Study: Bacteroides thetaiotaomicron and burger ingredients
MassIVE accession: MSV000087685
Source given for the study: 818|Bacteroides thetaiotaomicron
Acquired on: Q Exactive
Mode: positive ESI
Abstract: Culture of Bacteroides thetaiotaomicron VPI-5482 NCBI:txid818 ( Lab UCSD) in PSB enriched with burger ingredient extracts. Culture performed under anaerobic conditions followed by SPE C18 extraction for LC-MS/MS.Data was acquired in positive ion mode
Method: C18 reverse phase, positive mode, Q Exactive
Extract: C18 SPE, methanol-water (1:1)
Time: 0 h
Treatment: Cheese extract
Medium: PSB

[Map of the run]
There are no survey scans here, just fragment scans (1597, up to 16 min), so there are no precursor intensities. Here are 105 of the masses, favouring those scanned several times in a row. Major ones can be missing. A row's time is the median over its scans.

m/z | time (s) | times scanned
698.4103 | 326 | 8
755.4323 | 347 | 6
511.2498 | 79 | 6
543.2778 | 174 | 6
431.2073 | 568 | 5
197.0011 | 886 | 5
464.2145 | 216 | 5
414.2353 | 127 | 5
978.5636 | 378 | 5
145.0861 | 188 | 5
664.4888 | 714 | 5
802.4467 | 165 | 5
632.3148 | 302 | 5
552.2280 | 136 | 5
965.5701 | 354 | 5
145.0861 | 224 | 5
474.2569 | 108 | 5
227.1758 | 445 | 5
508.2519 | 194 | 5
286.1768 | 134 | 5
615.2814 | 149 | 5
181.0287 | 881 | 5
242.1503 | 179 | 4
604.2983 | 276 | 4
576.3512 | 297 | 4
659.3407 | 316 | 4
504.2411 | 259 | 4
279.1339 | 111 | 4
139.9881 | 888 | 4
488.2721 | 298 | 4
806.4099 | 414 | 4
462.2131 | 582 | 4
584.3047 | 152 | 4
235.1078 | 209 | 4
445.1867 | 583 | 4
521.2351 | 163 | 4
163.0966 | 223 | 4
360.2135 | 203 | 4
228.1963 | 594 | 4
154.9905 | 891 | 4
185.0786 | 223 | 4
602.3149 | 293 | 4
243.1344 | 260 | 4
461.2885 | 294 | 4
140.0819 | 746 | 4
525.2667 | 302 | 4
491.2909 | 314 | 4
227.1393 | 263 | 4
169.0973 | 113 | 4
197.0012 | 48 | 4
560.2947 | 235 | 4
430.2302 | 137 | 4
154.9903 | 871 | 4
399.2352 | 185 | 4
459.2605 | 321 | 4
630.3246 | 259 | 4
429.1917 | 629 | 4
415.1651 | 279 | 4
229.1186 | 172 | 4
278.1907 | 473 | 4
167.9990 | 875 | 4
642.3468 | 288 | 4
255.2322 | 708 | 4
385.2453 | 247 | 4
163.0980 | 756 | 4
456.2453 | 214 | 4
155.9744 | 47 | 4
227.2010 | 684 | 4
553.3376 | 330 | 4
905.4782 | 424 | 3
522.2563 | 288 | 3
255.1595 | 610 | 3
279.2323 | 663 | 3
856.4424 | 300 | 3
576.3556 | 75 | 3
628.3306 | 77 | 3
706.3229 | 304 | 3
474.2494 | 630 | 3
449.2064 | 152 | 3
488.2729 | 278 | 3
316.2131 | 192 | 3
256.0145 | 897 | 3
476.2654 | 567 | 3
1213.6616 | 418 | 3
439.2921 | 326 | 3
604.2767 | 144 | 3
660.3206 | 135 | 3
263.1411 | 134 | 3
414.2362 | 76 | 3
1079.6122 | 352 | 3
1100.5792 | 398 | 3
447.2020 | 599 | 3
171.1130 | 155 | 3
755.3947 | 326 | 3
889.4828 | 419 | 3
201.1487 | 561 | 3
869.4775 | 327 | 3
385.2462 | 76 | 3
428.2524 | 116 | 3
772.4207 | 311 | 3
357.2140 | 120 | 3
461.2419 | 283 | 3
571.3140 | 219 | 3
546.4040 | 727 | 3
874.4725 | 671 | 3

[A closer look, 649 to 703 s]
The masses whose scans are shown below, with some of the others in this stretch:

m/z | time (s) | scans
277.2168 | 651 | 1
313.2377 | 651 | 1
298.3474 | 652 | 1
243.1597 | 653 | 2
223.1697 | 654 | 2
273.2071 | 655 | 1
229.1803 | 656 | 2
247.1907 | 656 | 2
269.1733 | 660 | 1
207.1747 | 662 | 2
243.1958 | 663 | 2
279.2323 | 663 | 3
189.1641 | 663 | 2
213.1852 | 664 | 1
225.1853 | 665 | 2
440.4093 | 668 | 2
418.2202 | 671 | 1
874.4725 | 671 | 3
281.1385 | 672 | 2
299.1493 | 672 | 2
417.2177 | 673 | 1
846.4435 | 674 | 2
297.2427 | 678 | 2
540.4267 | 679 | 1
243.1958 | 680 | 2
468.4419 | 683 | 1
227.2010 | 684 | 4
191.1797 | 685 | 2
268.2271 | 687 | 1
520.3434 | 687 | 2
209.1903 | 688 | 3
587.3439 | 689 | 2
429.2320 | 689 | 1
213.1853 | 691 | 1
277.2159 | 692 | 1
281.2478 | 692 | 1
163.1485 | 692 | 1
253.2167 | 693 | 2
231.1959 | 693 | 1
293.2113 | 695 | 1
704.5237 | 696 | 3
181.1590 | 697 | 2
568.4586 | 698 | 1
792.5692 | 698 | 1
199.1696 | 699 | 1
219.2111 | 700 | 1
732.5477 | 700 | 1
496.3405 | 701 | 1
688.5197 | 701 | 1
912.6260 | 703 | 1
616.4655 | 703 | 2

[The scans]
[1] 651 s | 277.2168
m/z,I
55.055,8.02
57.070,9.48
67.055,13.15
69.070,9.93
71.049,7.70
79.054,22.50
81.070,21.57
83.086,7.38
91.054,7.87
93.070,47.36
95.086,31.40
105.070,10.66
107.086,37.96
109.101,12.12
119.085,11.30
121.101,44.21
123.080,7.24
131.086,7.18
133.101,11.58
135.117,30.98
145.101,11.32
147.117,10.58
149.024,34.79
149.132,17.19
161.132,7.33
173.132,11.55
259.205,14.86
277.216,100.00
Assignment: The ion is C18H29O2+. Likely class: Fatty Acyls.
Assigned peaks: 277.216 = precursor; 259.205 = C18H27O+ loss of H2O; 173.132 = C13H17+ loss of C5H12O2; 161.132 = C12H17+ loss of C6H12O2; 149.132 = C11H17+ loss of C7H12O2; 147.117 = C11H15+ loss of C7H14O2; 145.101 = C11H13+ loss of C7H16O2; 135.117 = C10H15+ loss of C8H14O2; 133.101 = C10H13+ loss of C8H16O2; 131.086 = C10H11+ loss of C8H18O2; 123.080 = C8H11O+ loss of C10H18O; 121.101 = C9H13+ loss of C9H16O2; 119.085 = C9H11+ loss of C9H18O2; 109.101 = C8H13+ loss of C10H16O2; 107.086 = C8H11+ loss of C10H18O2; 105.070 = C8H9+ loss of C10H20O2; 95.086 = C7H11+ loss of C11H18O2; 93.070 = C7H9+ loss of C11H20O2; 91.054 = C7H7+ loss of C11H22O2; 83.086 = C6H11+ loss of C12H18O2; 81.070 = C6H9+ loss of C12H20O2; 79.054 = C6H7+ loss of C12H22O2; 71.049 = C4H7O+; 69.070 = C5H9+; 67.055 = C5H7+; 57.070 = C4H9+; 55.055 = C4H7+

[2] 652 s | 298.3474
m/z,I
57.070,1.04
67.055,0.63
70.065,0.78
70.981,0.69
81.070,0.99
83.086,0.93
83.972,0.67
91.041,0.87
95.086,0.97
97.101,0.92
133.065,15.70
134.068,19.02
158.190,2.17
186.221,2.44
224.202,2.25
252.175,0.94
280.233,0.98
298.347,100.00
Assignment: Best ion formula, uncertain: C20H44N+.

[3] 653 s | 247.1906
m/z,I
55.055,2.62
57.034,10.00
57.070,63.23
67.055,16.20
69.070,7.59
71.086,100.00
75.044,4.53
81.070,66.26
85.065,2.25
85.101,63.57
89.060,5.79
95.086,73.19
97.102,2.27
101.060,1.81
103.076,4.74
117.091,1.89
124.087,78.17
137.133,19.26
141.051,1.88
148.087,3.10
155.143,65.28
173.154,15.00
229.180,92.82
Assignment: Probably MG 10:0, C13H26O4, as [M+H]+.
Assigned peaks: 229.180 = C13H25O3+ loss of H2O; 173.154 = C10H21O2+ loss of C3H6O2; 155.143 = C10H19O+ loss of C3H8O3; 137.133 = C10H17+; 103.076 = C5H11O2+ loss of C8H16O2; 95.086 = C7H11+; 89.060 = C4H9O2+ loss of C9H18O2; 85.101 = C6H13+ loss of C7H14O4; 81.070 = C6H9+; 75.044 = C3H7O2+ loss of C10H20O2; 71.086 = C5H11+ loss of C8H16O4; 69.070 = C5H9+ loss of C8H18O4; 67.055 = C5H7+; 57.070 = C4H9+ loss of C9H18O4; 57.034 = C3H5O+ loss of C10H22O3

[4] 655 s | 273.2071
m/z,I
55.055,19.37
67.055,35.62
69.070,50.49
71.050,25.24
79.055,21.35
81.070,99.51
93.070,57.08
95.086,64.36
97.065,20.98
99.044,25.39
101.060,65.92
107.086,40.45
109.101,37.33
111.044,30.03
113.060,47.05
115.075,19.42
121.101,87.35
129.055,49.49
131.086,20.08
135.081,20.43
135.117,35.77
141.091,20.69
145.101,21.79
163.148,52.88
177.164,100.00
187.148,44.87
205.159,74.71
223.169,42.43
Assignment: Ranked ion formulas (unconfirmed): C15H29O4+, score 0.62. The first would be C15H28O4 as [M+H]+. If C15H29O4+: assigned product ions: 223.169 C14H23O2+, 205.159 C14H21O+, 187.148 C14H19+, 177.164 C13H21+, 163.148 C12H19+, 145.101 C11H13+, 141.091 C8H13O2+, 135.117 C10H15+, 135.081 C9H11O+, 131.086 C10H11+, 129.055 C6H9O3+, 121.101 C9H13+, 115.075 C6H11O2+, 113.060 C6H9O2+, 111.044 C6H7O2+, 109.101 C8H13+, 107.086 C8H11+, 101.060 C5H9O2+, 99.044 C5H7O2+, 97.065 C6H9O+, 95.086 C7H11+, 93.070 C7H9+, 81.070 C6H9+, 79.055 C6H7+, 71.050 C4H7O+, 69.070 C5H9+, 67.055 C5H7+, 55.055 C4H7+. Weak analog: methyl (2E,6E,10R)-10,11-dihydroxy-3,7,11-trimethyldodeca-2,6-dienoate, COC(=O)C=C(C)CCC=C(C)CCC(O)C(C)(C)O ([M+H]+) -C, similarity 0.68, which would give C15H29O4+.

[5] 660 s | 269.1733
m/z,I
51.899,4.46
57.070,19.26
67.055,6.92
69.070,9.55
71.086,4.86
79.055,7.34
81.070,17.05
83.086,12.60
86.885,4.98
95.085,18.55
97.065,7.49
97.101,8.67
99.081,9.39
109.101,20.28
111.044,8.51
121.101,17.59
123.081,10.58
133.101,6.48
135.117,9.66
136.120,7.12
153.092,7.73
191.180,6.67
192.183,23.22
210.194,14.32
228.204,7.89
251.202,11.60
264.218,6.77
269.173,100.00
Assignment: Elutes with scan 3, and together they fit one molecule, C13H26O4, as [M+H]+ there and [M+Na]+ here. So this ion is probably C13H26NaO4+.
Assigned peaks: 269.173 = precursor; 135.117 = C10H15+; 133.101 = C10H13+; 123.081 = C8H11O+; 121.101 = C9H13+; 111.044 = C6H7O2+; 109.101 = C8H13+; 99.081 = C6H11O+ loss of C7H15NaO3; 97.101 = C7H13+ loss of C6H13NaO4; 97.065 = C6H9O+; 95.085 = C7H11+; 83.086 = C6H11+ loss of C7H15NaO4; 81.070 = C6H9+; 79.055 = C6H7+; 71.086 = C5H11+ loss of C8H15NaO4; 69.070 = C5H9+; 67.055 = C5H7+; 57.070 = C4H9+

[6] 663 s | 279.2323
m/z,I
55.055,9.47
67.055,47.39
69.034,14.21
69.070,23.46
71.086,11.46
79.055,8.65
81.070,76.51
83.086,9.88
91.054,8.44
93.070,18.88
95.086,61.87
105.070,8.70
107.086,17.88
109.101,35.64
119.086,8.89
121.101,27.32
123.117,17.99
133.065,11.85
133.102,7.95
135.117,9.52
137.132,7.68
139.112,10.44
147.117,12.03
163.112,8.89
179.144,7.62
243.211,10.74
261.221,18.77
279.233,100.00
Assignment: The ion is C18H31O2+. Likely class: Fatty Acyls.
Assigned peaks: 279.233 = precursor; 261.221 = C18H29O+ loss of H2O; 243.211 = C18H27+ loss of 2 H2O; 179.144 = C12H19O+ loss of C6H12O; 163.112 = C11H15O+ loss of C7H16O; 147.117 = C11H15+ loss of C7H16O2; 139.112 = C9H15O+ loss of C9H16O; 137.132 = C10H17+ loss of C8H14O2; 135.117 = C10H15+ loss of C8H16O2; 133.102 = C10H13+ loss of C8H18O2; 133.065 = C9H9O+; 123.117 = C9H15+ loss of C9H16O2; 121.101 = C9H13+ loss of C9H18O2; 119.086 = C9H11+ loss of C9H20O2; 109.101 = C8H13+ loss of C10H18O2; 107.086 = C8H11+ loss of C10H20O2; 105.070 = C8H9+ loss of C10H22O2; 95.086 = C7H11+ loss of C11H20O2; 93.070 = C7H9+ loss of C11H22O2; 91.054 = C7H7+ loss of C11H24O2; 83.086 = C6H11+ loss of C12H20O2; 81.070 = C6H9+ loss of C12H22O2; 79.055 = C6H7+; 71.086 = C5H11+; 69.070 = C5H9+; 69.034 = C4H5O+; 67.055 = C5H7+; 55.055 = C4H7+

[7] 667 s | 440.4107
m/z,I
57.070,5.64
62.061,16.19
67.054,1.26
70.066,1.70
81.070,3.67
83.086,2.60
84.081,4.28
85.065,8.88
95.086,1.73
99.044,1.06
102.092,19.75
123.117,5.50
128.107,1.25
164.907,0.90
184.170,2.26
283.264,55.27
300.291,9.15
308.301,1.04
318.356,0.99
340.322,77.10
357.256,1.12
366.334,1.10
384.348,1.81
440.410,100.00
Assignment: Ion C27H54NO3+, likely [M+H]+ of C27H53NO3; structure open. Likely class: Fatty Acyls.
Chance of each structure for C27H53NO3 [M+H]+: CCCCCCCCCCCCCCCC(=O)OCCN1C(C)(C)CC(O)CC1(C)C (in silico) 0.20; not listed 0.80
Assigned peaks: 440.410 = precursor; 340.322 = C21H42NO2+ loss of C6H12O; 300.291 = C18H38NO2+ loss of C9H16O; 283.264 = C18H35O2+ loss of C9H19NO; 123.117 = C9H15+; 102.092 = C5H12NO+; 85.065 = C5H9O+; 84.081 = C5H10N+; 81.070 = C6H9+; 62.061 = C2H8NO+; 57.070 = C4H9+

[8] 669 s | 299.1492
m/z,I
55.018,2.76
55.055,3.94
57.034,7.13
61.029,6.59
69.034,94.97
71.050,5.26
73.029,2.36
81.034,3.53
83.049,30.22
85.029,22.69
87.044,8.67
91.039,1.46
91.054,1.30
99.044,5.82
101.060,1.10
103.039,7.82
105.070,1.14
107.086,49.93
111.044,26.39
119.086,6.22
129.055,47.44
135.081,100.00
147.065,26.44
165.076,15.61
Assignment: Ion C15H23O6+, likely [M+H]+ of C15H22O6; structure open.
Chance of each structure for C15H22O6 [M+H]+: Cc1ccc(C2OCC(O)C(C(O)C(O)CO)O2)cc1C 0.14; Cc1ccc(C2OC(CO)C(O)C(C(O)CO)O2)cc1C 0.11; Cc1ccc(C2OCC(O)C(C(O)C(O)CO)O2)c(C)c1 0.05; not listed 0.70
Assigned peaks: 165.076 = C6H13O5+ loss of C9H10O; 147.065 = C6H11O4+ loss of C9H12O2; 135.081 = C9H11O+ loss of C6H12O5; 129.055 = C6H9O3+ loss of C9H14O3; 119.086 = C9H11+ loss of C6H12O6; 111.044 = C6H7O2+ loss of C9H16O4; 107.086 = C8H11+ loss of C7H12O6; 103.039 = C4H7O3+ loss of C11H16O3; 99.044 = C5H7O2+; 87.044 = C4H7O2+; 85.029 = C4H5O2+; 83.049 = C5H7O+; 71.050 = C4H7O+; 69.034 = C4H5O+; 61.029 = C2H5O2+; 57.034 = C3H5O+

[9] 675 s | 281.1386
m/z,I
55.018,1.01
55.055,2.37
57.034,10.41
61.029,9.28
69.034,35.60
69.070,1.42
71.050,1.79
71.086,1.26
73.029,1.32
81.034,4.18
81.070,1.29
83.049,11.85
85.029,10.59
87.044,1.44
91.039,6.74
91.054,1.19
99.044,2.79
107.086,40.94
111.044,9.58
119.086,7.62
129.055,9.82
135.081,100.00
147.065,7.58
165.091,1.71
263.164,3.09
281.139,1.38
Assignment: Appears at about the same time as scan 8, and together they fit one molecule, C15H22O6, as [M+H]+ there and [M+H-H2O]+ here. So this ion is probably C15H21O5+.
Chance of each structure for C15H22O6 [M+H-H2O]+: Cc1ccc(C2OC(CO)C(O)C(C(O)CO)O2)cc1C 0.27; Cc1ccc(C2OCC(O)C(C(O)C(O)CO)O2)cc1C 0.09; Cc1ccc(C2OCC(O)C(C(O)C(O)CO)O2)c(C)c1 0.07; not listed 0.57
Assigned peaks: 281.139 = precursor; 147.065 = C6H11O4+ loss of C9H10O; 135.081 = C9H11O+ loss of C6H10O4; 129.055 = C6H9O3+ loss of C9H12O2; 119.086 = C9H11+ loss of C6H10O5; 111.044 = C6H7O2+ loss of C9H14O3; 107.086 = C8H11+ loss of C7H10O5; 91.039 = C3H7O3+ loss of C12H14O2; 85.029 = C4H5O2+ loss of C11H16O3; 83.049 = C5H7O+ loss of C10H14O4; 81.034 = C5H5O+; 69.034 = C4H5O+; 61.029 = C2H5O2+; 57.034 = C3H5O+

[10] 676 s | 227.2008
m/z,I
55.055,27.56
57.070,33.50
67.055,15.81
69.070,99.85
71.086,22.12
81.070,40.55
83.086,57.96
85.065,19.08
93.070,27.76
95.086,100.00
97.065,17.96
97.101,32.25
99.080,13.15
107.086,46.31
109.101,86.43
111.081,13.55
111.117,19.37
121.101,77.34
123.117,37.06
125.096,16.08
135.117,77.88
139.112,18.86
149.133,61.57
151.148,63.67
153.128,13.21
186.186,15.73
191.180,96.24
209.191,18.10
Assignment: Ion C14H27O2+, likely [M+H]+ of C14H26O2; structure open.
Assigned peaks: 209.191 = C14H25O+ loss of H2O; 191.180 = C14H23+ loss of 2 H2O; 153.128 = C10H17O+ loss of C4H10O; 151.148 = C11H19+ loss of C3H8O2; 149.133 = C11H17+; 139.112 = C9H15O+ loss of C5H12O; 125.096 = C8H13O+ loss of C6H14O; 123.117 = C9H15+ loss of C5H12O2; 121.101 = C9H13+; 111.117 = C8H15+ loss of C6H12O2; 111.081 = C7H11O+ loss of C7H16O; 109.101 = C8H13+ loss of C6H14O2; 107.086 = C8H11+; 99.080 = C6H11O+ loss of C8H16O; 97.101 = C7H13+ loss of C7H14O2; 97.065 = C6H9O+ loss of C8H18O; 95.086 = C7H11+ loss of C7H16O2; 93.070 = C7H9+; 85.065 = C5H9O+ loss of C9H18O; 83.086 = C6H11+ loss of C8H16O2; 81.070 = C6H9+ loss of C8H18O2; 71.086 = C5H11+ loss of C9H16O2; 69.070 = C5H9+ loss of C9H18O2; 67.055 = C5H7+ loss of C9H20O2; 57.070 = C4H9+ loss of C10H18O2; 55.055 = C4H7+ loss of C10H20O2

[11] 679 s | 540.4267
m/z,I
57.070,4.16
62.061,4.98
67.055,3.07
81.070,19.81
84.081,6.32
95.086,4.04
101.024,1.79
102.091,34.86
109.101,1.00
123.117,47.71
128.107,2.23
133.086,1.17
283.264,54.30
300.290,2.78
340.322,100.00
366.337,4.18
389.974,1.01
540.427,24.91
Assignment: The ion is C31H58NO6+. Likely class: Fatty Acyls.
Assigned peaks: 540.427 = precursor; 366.337 = C23H44NO2+ loss of C8H14O4; 340.322 = C21H42NO2+; 283.264 = C18H35O2+; 123.117 = C9H15+; 102.091 = C5H12NO+; 95.086 = C7H11+; 84.081 = C5H10N+; 81.070 = C6H9+; 62.061 = C2H8NO+; 57.070 = C4H9+

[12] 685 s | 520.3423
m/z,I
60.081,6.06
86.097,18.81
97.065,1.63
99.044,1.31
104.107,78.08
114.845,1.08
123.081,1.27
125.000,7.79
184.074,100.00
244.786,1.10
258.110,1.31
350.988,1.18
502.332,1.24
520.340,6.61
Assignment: Level 3: LPC 18:2 | C26H50NO7P | [M+H]+.
Assigned peaks: 520.340 = precursor; 184.074 = C5H15NO4P+; 125.000 = C2H6O4P+; 104.107 = C5H14NO+; 86.097 = C5H12N+; 60.081 = C3H10N+

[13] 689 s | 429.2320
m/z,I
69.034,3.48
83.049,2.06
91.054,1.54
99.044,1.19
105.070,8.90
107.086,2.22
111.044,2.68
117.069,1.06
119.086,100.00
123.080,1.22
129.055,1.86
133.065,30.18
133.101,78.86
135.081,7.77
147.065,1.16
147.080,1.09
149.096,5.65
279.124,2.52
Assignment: Fragments with one fitting formula: 149.096 C10H13O+, 135.081 C9H11O+, 133.101 C10H13+, 119.086 C9H11+, 105.070 C8H9+. Ranked ion formulas (unconfirmed): C22H37O6S+, score 0.35.

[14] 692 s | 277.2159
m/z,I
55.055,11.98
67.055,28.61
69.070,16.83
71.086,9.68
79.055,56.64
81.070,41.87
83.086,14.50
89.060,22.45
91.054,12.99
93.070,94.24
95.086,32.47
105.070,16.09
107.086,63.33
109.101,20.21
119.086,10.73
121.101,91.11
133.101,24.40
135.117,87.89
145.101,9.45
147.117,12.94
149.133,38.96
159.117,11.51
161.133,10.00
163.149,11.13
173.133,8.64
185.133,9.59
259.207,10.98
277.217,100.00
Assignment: The ion is C18H29O2+. Likely class: Fatty Acyls.
Assigned peaks: 277.217 = precursor; 259.207 = C18H27O+ loss of H2O; 173.133 = C13H17+ loss of C5H12O2; 163.149 = C12H19+ loss of C6H10O2; 161.133 = C12H17+ loss of C6H12O2; 159.117 = C12H15+ loss of C6H14O2; 149.133 = C11H17+ loss of C7H12O2; 147.117 = C11H15+ loss of C7H14O2; 145.101 = C11H13+ loss of C7H16O2; 135.117 = C10H15+ loss of C8H14O2; 133.101 = C10H13+ loss of C8H16O2; 121.101 = C9H13+ loss of C9H16O2; 119.086 = C9H11+ loss of C9H18O2; 109.101 = C8H13+ loss of C10H16O2; 107.086 = C8H11+ loss of C10H18O2; 105.070 = C8H9+ loss of C10H20O2; 95.086 = C7H11+ loss of C11H18O2; 93.070 = C7H9+ loss of C11H20O2; 91.054 = C7H7+ loss of C11H22O2; 83.086 = C6H11+ loss of C12H18O2; 81.070 = C6H9+ loss of C12H20O2; 79.055 = C6H7+ loss of C12H22O2; 71.086 = C5H11+; 69.070 = C5H9+; 67.055 = C5H7+; 55.055 = C4H7+

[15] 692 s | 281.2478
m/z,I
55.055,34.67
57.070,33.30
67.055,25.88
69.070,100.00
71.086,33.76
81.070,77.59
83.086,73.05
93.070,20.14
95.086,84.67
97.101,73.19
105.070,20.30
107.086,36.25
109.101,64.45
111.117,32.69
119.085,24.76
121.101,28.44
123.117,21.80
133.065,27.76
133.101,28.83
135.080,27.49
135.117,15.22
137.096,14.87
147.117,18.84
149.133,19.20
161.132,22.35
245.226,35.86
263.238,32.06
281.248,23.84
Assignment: The ion is C18H33O2+. Likely class: Fatty Acyls.
Assigned peaks: 281.248 = precursor; 263.238 = C18H31O+ loss of H2O; 245.226 = C18H29+ loss of 2 H2O; 149.133 = C11H17+ loss of C7H16O2; 147.117 = C11H15+; 137.096 = C9H13O+ loss of C9H20O; 135.117 = C10H15+ loss of C8H18O2; 135.080 = C9H11O+; 133.101 = C10H13+; 123.117 = C9H15+ loss of C9H18O2; 121.101 = C9H13+ loss of C9H20O2; 119.085 = C9H11+; 111.117 = C8H15+ loss of C10H18O2; 109.101 = C8H13+ loss of C10H20O2; 107.086 = C8H11+ loss of C10H22O2; 105.070 = C8H9+; 97.101 = C7H13+ loss of C11H20O2; 95.086 = C7H11+ loss of C11H22O2; 93.070 = C7H9+ loss of C11H24O2; 83.086 = C6H11+ loss of C12H22O2; 81.070 = C6H9+; 71.086 = C5H11+; 69.070 = C5H9+; 67.055 = C5H7+; 57.070 = C4H9+; 55.055 = C4H7+

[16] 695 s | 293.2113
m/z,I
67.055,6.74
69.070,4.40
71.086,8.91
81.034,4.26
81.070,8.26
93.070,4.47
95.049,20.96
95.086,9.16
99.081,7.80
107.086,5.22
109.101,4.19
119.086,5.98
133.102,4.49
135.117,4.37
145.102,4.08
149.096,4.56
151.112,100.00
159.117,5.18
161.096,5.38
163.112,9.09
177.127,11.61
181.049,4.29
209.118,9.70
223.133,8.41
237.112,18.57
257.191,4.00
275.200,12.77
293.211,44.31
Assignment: The ion is C18H29O3+.
Assigned peaks: 293.211 = precursor; 275.200 = C18H27O2+ loss of H2O; 257.191 = C18H25O+ loss of 2 H2O; 223.133 = C13H19O3+ loss of C5H10; 209.118 = C12H17O3+ loss of C6H12; 177.127 = C12H17O+ loss of C6H12O2; 163.112 = C11H15O+ loss of C7H14O2; 161.096 = C11H13O+ loss of C7H16O2; 159.117 = C12H15+ loss of C6H14O3; 151.112 = C10H15O+ loss of C8H14O2; 149.096 = C10H13O+ loss of C8H16O2; 145.102 = C11H13+ loss of C7H16O3; 135.117 = C10H15+ loss of C8H14O3; 133.102 = C10H13+ loss of C8H16O3; 119.086 = C9H11+ loss of C9H18O3; 109.101 = C8H13+ loss of C10H16O3; 107.086 = C8H11+ loss of C10H18O3; 99.081 = C6H11O+ loss of C12H18O2; 95.086 = C7H11+ loss of C11H18O3; 95.049 = C6H7O+ loss of C12H22O2; 93.070 = C7H9+; 81.070 = C6H9+; 81.034 = C5H5O+; 71.086 = C5H11+; 69.070 = C5H9+; 67.055 = C5H7+

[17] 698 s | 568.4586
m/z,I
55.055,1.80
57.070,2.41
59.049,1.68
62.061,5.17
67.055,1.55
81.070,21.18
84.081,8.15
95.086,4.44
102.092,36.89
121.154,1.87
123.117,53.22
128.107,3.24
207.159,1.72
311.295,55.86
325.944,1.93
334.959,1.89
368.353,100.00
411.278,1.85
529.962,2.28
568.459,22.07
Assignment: The ion is C33H62NO6+. Likely class: Fatty Acyls.
Assigned peaks: 568.459 = precursor; 368.353 = C23H46NO2+; 311.295 = C20H39O2+; 123.117 = C9H15+; 102.092 = C5H12NO+; 95.086 = C7H11+; 84.081 = C5H10N+; 81.070 = C6H9+; 62.061 = C2H8NO+

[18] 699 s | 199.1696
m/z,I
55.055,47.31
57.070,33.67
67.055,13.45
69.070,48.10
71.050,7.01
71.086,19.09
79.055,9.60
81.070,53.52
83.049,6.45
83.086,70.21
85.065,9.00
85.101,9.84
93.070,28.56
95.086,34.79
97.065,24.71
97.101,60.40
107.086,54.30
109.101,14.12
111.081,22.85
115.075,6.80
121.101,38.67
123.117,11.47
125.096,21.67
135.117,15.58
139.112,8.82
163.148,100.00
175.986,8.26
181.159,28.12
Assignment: The ion is C12H23O2+.
Chance of each structure: 5-Dodecanolide, CCCCCCCC1CCCC(=O)O1 as [M+H]+ 0.09; 3-hydroxylauric acid, CCCCCCCCCC(O)CC(=O)O as [M+H-H2O]+ 0.06; 12-Hydroxy lauric acid, O=C(O)CCCCCCCCCCCO as [M+H-H2O]+ 0.04; not listed 0.81
Assigned peaks: 181.159 = C12H21O+ loss of H2O; 163.148 = C12H19+ loss of 2 H2O; 139.112 = C9H15O+ loss of C3H8O; 135.117 = C10H15+; 125.096 = C8H13O+ loss of C4H10O; 123.117 = C9H15+ loss of C3H8O2; 121.101 = C9H13+; 115.075 = C6H11O2+ loss of C6H12; 111.081 = C7H11O+ loss of C5H12O; 109.101 = C8H13+ loss of C4H10O2; 107.086 = C8H11+; 97.101 = C7H13+ loss of C5H10O2; 97.065 = C6H9O+ loss of C6H14O; 95.086 = C7H11+ loss of C5H12O2; 93.070 = C7H9+; 85.101 = C6H13+ loss of C6H10O2; 85.065 = C5H9O+ loss of C7H14O; 83.086 = C6H11+ loss of C6H12O2; 83.049 = C5H7O+ loss of C7H16O; 81.070 = C6H9+ loss of C6H14O2; 79.055 = C6H7+; 71.086 = C5H11+ loss of C7H12O2; 71.050 = C4H7O+ loss of C8H16O; 69.070 = C5H9+ loss of C7H14O2; 67.055 = C5H7+ loss of C7H16O2; 57.070 = C4H9+ loss of C8H14O2; 55.055 = C4H7+ loss of C8H16O2

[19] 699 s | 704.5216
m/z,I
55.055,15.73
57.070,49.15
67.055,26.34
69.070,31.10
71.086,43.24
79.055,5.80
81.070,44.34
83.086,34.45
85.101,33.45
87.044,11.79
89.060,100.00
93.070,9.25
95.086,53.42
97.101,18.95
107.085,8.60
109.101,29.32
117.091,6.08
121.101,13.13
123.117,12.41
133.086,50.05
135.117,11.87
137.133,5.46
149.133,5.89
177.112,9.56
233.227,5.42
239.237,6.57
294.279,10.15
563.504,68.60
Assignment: Level 3: PE 33:1 | C38H74NO8P | [M+H]+. Sum composition; the individual chains are not resolved.
Assigned peaks: 563.504 = C36H67O4+ loss of C2H8NO4P; 294.279 = C19H36NO+; 239.237 = C16H31O+; 233.227 = C17H29+; 149.133 = C11H17+; 137.133 = C10H17+; 135.117 = C10H15+; 123.117 = C9H15+; 121.101 = C9H13+; 117.091 = C6H13O2+; 109.101 = C8H13+; 107.085 = C8H11+; 97.101 = C7H13+; 95.086 = C7H11+; 93.070 = C7H9+; 87.044 = C4H7O2+; 85.101 = C6H13+; 83.086 = C6H11+; 81.070 = C6H9+; 79.055 = C6H7+; 71.086 = C5H11+; 69.070 = C5H9+; 67.055 = C5H7+; 57.070 = C4H9+; 55.055 = C4H7+

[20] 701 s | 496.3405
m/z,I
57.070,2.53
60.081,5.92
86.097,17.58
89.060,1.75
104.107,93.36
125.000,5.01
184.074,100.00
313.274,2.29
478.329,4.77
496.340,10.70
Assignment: Level 3: LPC 16:0 | C24H50NO7P | [M+H]+.
Assigned peaks: 496.340 = precursor; 478.329 = C24H49NO6P+ loss of H2O; 184.074 = C5H15NO4P+; 125.000 = C2H6O4P+; 104.107 = C5H14NO+; 86.097 = C5H12N+; 60.081 = C3H10N+

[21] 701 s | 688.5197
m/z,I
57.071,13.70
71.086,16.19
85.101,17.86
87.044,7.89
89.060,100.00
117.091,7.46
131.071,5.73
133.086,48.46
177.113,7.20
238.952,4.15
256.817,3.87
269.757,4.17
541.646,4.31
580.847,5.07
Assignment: [M+NH4]+ of C34H70O12; a weak lead is CCCCCCCCCCCCOCCOCCOCCOCCOCCOCCOCCOCCOCCOCCOCCO or something close to it. Likely class: Organooxygen compounds.
Assigned peaks: 177.113 = C8H17O4+; 133.086 = C6H13O3+; 131.071 = C6H11O3+; 117.091 = C6H13O2+; 89.060 = C4H9O2+; 87.044 = C4H7O2+; 85.101 = C6H13+; 71.086 = C5H11+; 57.071 = C4H9+

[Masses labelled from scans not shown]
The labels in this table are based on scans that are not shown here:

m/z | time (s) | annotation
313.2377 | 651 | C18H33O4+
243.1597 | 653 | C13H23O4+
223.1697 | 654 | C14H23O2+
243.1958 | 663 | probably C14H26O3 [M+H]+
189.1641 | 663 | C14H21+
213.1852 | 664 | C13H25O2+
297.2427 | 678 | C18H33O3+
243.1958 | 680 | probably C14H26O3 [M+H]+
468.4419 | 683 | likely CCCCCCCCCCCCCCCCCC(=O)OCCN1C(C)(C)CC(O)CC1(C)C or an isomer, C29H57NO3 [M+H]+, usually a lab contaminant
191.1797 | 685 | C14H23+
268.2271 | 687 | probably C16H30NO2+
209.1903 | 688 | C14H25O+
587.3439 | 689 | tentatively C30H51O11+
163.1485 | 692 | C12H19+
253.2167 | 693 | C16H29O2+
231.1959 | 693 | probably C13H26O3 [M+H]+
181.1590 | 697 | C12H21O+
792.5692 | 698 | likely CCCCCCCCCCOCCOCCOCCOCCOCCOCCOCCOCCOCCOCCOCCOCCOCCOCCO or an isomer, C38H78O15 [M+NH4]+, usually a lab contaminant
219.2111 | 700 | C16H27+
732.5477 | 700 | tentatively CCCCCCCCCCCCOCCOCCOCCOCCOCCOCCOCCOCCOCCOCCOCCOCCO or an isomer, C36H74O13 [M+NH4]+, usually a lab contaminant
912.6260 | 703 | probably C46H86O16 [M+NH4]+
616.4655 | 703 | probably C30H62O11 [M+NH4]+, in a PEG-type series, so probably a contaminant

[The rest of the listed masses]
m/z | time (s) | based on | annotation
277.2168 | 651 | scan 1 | C18H29O2+
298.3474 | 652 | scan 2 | tentatively C20H44N+
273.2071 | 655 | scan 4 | no label
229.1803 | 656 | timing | probably [M+H-H2O]+ of the molecule that gives 247.1907 (likely MG 10:0)
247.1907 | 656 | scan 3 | likely MG 10:0, C13H26O4 [M+H]+
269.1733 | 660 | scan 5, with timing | probably [M+Na]+ of the molecule that gives 247.1907 (likely MG 10:0)
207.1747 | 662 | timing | probably [M+H-2H2O]+ of the molecule that gives 243.1958 (C14H26O3)
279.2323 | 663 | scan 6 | C18H31O2+
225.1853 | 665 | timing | probably [M+H-H2O]+ of the molecule that gives 243.1958 (C14H26O3)
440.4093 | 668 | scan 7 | probably C27H53NO3 [M+H]+
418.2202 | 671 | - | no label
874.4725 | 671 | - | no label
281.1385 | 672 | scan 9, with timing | probably [M+H-H2O]+ of the molecule that gives 299.1493 (C15H22O6)
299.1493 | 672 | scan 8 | probably C15H22O6 [M+H]+
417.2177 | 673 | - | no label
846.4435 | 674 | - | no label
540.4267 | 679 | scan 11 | C31H58NO6+
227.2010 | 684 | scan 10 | probably C14H26O2 [M+H]+
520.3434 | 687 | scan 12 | LPC 18:2, C26H50NO7P [M+H]+
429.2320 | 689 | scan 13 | no label
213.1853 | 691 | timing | probably [M+H-H2O]+ of the molecule that gives 231.1959 (C13H26O3)
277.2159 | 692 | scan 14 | C18H29O2+
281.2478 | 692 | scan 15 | C18H33O2+
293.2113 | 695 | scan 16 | C18H29O3+
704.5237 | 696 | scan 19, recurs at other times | PE 33:1, C38H74NO8P [M+H]+ (perhaps background, or a peak's tail)
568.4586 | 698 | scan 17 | C33H62NO6+
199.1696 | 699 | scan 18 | C12H23O2+
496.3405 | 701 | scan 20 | LPC 16:0, C24H50NO7P [M+H]+
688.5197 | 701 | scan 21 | tentatively CCCCCCCCCCCCOCCOCCOCCOCCOCCOCCOCCOCCOCCOCCOCCO or an isomer, C34H70O12 [M+NH4]+, usually a lab contaminant

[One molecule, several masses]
- At 656 s, 3 masses probably come from one molecule, likely MG 10:0 (C13H26O4): 247.1907 [M+H]+, 269.1733 [M+Na]+ and 229.1803 [M+H-H2O]+.
- At 663 s, 3 masses probably come from one molecule, C14H26O3: 243.1958 [M+H]+, 225.1853 [M+H-H2O]+ and 207.1747 [M+H-2H2O]+.
- At 672 s, 2 masses probably come from one molecule, C15H22O6: 299.1493 [M+H]+ and 281.1385 [M+H-H2O]+.
- At 693 s, 2 masses probably come from one molecule, C13H26O3: 231.1959 [M+H]+ and 213.1853 [M+H-H2O]+.